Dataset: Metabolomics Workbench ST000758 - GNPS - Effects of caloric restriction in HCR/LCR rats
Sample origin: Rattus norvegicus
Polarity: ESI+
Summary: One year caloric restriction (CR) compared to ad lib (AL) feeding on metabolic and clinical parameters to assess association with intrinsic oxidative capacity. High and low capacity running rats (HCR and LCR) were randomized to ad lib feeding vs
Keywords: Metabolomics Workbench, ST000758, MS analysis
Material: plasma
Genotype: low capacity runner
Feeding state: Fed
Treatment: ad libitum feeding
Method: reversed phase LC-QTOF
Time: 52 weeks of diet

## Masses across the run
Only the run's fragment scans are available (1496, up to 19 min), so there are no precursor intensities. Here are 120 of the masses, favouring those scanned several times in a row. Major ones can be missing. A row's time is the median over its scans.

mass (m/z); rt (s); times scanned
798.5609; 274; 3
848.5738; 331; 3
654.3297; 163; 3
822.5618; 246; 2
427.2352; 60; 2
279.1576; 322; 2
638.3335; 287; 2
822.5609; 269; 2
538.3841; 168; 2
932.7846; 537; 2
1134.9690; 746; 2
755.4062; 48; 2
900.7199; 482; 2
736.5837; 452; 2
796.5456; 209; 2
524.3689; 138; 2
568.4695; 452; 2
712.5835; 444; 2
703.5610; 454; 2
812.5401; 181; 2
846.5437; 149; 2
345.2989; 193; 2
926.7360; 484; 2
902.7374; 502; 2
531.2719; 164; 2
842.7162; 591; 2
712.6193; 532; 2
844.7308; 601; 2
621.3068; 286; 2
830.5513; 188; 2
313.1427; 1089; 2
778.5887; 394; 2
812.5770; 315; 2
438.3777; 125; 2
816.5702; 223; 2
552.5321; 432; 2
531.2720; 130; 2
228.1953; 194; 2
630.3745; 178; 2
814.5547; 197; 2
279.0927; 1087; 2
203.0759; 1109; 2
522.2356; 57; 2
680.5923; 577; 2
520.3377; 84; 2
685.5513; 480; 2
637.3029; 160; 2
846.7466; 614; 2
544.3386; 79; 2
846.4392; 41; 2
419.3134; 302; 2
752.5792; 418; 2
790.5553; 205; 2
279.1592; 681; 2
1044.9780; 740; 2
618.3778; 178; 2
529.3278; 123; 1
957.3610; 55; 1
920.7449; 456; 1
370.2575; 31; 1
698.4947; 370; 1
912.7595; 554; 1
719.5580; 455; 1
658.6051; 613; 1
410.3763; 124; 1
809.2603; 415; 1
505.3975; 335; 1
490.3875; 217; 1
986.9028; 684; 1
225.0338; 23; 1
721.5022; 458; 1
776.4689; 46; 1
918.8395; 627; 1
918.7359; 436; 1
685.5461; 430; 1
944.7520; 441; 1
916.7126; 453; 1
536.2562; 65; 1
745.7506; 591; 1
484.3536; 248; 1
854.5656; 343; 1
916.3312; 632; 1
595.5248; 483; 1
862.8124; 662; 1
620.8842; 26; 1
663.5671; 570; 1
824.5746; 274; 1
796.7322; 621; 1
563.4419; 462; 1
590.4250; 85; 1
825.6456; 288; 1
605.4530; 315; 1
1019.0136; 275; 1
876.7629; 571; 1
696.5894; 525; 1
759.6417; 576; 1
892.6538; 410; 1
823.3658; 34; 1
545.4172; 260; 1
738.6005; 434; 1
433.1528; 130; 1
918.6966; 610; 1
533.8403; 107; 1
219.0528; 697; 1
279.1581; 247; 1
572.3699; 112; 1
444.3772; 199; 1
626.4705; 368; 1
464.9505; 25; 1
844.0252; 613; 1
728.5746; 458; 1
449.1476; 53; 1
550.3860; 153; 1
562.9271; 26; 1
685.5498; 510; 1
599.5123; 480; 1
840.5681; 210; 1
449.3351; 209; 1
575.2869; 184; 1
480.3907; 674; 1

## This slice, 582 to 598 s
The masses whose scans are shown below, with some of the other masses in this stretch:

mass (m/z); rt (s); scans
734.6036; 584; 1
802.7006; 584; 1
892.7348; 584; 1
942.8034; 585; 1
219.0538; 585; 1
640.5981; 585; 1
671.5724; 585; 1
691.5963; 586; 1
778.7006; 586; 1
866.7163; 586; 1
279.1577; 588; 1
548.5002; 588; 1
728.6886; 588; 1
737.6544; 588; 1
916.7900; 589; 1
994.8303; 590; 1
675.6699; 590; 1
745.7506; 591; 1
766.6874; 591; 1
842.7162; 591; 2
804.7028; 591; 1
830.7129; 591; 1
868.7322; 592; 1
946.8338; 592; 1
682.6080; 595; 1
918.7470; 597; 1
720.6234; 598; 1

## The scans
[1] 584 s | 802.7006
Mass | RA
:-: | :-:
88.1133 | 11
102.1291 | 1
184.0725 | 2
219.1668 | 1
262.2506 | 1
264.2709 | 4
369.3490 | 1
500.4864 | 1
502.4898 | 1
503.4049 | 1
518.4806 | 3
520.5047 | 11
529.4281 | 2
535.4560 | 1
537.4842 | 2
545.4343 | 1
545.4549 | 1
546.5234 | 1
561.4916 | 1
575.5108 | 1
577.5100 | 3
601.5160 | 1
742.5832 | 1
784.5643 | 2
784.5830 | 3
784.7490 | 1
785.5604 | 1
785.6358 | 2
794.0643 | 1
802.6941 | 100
Low-mass fragments fit 102.1291 C6H16N+, 88.1133 C5H14N+.

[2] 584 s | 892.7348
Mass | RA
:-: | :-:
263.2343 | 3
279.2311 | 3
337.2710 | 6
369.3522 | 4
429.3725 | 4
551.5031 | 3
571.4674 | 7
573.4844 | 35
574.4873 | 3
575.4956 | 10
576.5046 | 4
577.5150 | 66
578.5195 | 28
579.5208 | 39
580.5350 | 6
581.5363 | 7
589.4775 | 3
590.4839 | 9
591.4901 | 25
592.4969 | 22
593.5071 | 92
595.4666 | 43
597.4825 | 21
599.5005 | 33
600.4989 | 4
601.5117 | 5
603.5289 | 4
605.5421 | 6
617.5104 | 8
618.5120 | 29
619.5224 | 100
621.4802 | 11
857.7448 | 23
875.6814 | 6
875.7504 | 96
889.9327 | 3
Ion formula C57H98NO6+; adduct and structure open. Class: Glycerolipids.
Assigned peaks: 618.5120 = C38H68NO5+; 617.5104 = C39H69O5+; 600.4989 = C38H66NO4+; 599.5005 = C39H67O4+; 592.4969 = C36H66NO5+; 580.5350 = C36H70NO4+; 577.5150 = C37H69O4+; 573.4844 = C37H65O4+; 571.4674 = C37H63O4+; 337.2710 = C21H37O3+

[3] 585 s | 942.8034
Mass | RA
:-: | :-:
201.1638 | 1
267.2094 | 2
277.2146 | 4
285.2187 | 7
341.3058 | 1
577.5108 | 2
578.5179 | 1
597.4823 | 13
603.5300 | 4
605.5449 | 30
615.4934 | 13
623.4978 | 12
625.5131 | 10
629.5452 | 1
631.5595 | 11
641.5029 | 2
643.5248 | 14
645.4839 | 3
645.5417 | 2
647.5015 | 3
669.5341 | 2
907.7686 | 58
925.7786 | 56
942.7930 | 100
Ion formula C57H109NNaO7+; adduct and structure open. This ion alone may not settle the call.
Assigned peaks: 925.7786 = C57H106NaO7+ (NH3 lost); 643.5248 = C39H72NaO5+; 631.5595 = C39H76NaO4+; 625.5131 = C39H70NaO4+; 615.4934 = C37H68NaO5+; 605.5449 = C37H74NaO4+; 597.4823 = C37H66NaO4+; 285.2187 = C18H30NaO+

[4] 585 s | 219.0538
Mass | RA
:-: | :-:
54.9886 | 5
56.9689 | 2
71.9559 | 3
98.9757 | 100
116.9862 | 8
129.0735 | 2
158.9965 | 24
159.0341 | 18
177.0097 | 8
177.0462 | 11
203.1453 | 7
Likely metal adduct ion.

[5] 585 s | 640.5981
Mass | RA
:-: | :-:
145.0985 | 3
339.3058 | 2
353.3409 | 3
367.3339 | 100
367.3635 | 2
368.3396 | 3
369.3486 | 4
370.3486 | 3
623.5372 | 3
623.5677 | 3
C43H78NO2+; most likely C43H74O2 as [M+NH4]+. No structure assigned. Class: Steroids and steroid derivatives.
Assigned peaks: 367.3339 = C27H43+

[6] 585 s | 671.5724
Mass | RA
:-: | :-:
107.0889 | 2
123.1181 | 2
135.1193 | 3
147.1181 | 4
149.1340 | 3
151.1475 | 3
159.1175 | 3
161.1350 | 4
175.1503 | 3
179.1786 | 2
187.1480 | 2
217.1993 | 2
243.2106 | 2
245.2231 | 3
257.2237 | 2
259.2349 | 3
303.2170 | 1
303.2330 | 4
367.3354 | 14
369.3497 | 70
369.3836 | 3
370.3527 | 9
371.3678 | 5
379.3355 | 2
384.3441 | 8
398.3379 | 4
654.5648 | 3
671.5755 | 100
Probably CE 20:5, C47H74O2, as [M+H]+.
Assigned peaks: 671.5755 = precursor; 371.3678 = C27H47+; 369.3497 = C27H45+; 367.3354 = C27H43+; 303.2330 = C20H31O2+; 147.1181 = C11H15+

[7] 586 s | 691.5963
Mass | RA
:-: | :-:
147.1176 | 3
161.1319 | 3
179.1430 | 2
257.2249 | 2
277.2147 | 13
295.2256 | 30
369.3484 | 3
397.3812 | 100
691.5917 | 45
Formula candidates: C45H80NaO3+ 0.08.

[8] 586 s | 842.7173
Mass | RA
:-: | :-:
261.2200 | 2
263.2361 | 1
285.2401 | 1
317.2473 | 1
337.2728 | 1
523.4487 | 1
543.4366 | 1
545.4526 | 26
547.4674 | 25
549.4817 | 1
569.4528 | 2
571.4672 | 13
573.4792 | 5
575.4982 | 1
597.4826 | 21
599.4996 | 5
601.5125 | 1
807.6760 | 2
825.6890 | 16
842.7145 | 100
The ion is best explained as C53H96NO6+.
Assigned peaks: 842.7145 = precursor; 599.4996 = C39H67O4+; 569.4528 = C37H61O4+; 547.4674 = C35H63O4+; 545.4526 = C35H61O4+; 543.4366 = C35H59O4+; 261.2200 = C18H29O+

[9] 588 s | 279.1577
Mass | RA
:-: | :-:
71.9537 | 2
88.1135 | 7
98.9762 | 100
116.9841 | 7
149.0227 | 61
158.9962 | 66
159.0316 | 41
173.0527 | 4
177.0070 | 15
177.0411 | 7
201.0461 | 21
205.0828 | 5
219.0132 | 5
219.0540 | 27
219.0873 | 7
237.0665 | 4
Probably not a sample metabolite as such: calcium adduct ion, CaC10H27N2O4+.

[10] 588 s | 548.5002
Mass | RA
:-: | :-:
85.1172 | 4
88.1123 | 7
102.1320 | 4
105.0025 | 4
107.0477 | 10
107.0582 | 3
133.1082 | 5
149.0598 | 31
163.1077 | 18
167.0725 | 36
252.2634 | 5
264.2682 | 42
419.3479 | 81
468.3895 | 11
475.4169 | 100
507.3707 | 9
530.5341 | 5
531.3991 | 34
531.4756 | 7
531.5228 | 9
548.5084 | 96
Ion formula C35H66NO3+; adduct and structure open. A better scan would help confirm this.

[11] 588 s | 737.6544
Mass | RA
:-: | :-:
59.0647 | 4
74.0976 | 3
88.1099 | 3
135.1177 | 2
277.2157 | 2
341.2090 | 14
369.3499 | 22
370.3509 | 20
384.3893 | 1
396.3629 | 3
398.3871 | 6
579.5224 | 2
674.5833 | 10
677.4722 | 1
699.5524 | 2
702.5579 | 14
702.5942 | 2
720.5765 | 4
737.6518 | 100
Low-mass fragments fit 135.1177 C10H15+, 74.0976 C4H12N+.

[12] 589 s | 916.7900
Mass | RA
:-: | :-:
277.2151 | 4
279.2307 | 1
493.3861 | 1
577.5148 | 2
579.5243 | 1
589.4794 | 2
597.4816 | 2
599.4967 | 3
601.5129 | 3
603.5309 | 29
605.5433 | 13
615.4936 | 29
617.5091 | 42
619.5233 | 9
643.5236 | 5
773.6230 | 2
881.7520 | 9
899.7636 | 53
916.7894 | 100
Tentative composition C57H106NO7+.
Assigned peaks: 916.7894 = precursor; 899.7636 = C57H103O7+ (NH3 lost); 881.7520 = C57H101O6+ (H2O + NH3 lost); 617.5091 = C39H69O5+; 615.4936 = C39H67O5+; 603.5309 = C39H71O4+; 589.4794 = C37H65O5+; 577.5148 = C37H69O4+; 277.2151 = C18H29O2+

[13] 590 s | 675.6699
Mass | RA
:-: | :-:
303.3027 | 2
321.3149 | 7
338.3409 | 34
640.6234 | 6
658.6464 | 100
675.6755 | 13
Formula candidates: C44H87N2O2+ 0.85. If C44H87N2O2+: peaks explained: 658.6464 C44H84NO2+, 338.3409 C22H44NO+, 321.3149 C22H41O+. Neutral losses: NH3 to 658.6464.

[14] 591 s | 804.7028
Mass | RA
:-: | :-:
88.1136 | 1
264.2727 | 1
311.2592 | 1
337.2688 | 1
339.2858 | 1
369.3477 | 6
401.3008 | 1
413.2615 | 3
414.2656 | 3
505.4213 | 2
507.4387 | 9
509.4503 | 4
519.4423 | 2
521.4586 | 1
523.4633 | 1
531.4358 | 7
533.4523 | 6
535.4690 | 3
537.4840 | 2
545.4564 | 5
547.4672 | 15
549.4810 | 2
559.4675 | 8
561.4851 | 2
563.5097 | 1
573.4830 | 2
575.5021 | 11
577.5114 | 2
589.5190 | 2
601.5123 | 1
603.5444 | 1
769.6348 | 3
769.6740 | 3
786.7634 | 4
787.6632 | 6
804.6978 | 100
Level 4: C50H94NO6+.
Assigned peaks: 769.6740 = C50H89O5+ (H2O + NH3 lost); 589.5190 = C38H69O4+; 575.5021 = C37H67O4+; 573.4830 = C37H65O4+; 561.4851 = C36H65O4+; 559.4675 = C36H63O4+; 545.4564 = C35H61O4+; 537.4840 = C34H65O4+; 535.4690 = C34H63O4+; 533.4523 = C34H61O4+; 521.4586 = C33H61O4+; 519.4423 = C33H59O4+; 507.4387 = C32H59O4+; 505.4213 = C32H57O4+; 311.2592 = C19H35O3+

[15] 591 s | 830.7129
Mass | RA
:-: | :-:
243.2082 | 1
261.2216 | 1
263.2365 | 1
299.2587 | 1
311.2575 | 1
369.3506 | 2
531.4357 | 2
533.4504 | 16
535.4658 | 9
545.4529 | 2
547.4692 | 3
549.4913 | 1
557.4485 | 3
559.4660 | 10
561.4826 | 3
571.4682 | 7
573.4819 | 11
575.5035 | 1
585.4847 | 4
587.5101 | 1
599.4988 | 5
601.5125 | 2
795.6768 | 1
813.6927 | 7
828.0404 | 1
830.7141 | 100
Lipid: TG 49:4 (C52H92O6, [M+NH4]+).
Assigned peaks: 830.7141 = precursor; 813.6927 = C52H93O6+ (NH3 lost); 599.4988 = C39H67O4+; 585.4847 = C38H65O4+; 575.5035 = C37H67O4+; 571.4682 = C37H63O4+; 549.4913 = C35H65O4+; 547.4692 = C35H63O4+; 545.4529 = C35H61O4+; 369.3506 = C27H45+; 311.2575 = C19H35O3+; 299.2587 = C18H35O3+; 261.2216 = C18H29O+

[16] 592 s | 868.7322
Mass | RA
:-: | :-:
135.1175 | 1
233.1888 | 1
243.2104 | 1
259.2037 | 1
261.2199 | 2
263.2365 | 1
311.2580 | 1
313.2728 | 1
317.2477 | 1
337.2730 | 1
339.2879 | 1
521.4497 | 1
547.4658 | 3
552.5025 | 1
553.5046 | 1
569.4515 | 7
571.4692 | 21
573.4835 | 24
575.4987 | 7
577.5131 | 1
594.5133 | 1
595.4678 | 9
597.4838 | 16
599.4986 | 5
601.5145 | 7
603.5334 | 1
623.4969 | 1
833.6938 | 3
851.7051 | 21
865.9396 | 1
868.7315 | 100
[M+NH4]+ of TG 52:6, C55H94O6 (rule-based lipid annotation). Sum composition; the individual chains are not resolved.
Assigned peaks: 868.7315 = precursor; 851.7051 = C55H95O6+ (NH3 lost); 601.5145 = C39H69O4+; 599.4986 = C39H67O4+; 597.4838 = C39H65O4+; 595.4678 = C39H63O4+; 575.4987 = C37H67O4+; 573.4835 = C37H65O4+; 571.4692 = C37H63O4+; 337.2730 = C21H37O3+; 261.2199 = C18H29O+

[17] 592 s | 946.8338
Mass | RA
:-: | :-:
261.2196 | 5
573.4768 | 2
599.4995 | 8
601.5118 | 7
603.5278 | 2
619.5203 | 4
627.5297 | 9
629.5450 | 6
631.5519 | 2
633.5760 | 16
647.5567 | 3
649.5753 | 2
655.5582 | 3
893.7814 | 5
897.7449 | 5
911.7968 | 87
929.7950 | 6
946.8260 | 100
Tentative composition C59H110NO7+. The selected precursor is its M+2 isotope peak.

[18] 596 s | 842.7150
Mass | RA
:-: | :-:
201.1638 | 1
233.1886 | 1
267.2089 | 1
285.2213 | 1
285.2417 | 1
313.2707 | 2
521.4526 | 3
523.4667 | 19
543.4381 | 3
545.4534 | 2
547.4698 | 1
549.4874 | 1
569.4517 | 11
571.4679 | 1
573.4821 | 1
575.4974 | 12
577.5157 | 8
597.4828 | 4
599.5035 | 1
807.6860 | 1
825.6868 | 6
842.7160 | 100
Ion formula C53H96NO6+; adduct and structure open.

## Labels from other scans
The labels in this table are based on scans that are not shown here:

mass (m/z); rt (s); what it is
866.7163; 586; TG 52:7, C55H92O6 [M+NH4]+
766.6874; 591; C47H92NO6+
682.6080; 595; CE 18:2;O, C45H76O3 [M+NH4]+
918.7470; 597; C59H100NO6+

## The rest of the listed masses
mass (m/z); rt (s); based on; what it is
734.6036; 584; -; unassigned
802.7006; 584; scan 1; unassigned
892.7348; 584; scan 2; C57H98NO6+
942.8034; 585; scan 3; probably C57H109NNaO7+
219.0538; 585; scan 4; probably a metal adduct ion
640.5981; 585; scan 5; probably C43H74O2 [M+NH4]+
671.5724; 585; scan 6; likely CE 20:5, C47H74O2 [M+H]+
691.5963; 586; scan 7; unassigned
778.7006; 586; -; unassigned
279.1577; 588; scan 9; probably a calcium adduct ion
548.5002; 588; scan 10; probably C35H66NO3+
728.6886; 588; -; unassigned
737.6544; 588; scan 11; unassigned
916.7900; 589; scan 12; tentatively C57H106NO7+
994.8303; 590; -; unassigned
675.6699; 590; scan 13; unassigned
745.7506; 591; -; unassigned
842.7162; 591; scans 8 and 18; C53H96NO6+
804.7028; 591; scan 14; C50H94NO6+
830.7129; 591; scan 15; TG 49:4, C52H92O6 [M+NH4]+
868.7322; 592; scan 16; TG 52:6, C55H94O6 [M+NH4]+
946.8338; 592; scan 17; perhaps an isotope peak of C59H110NO7+
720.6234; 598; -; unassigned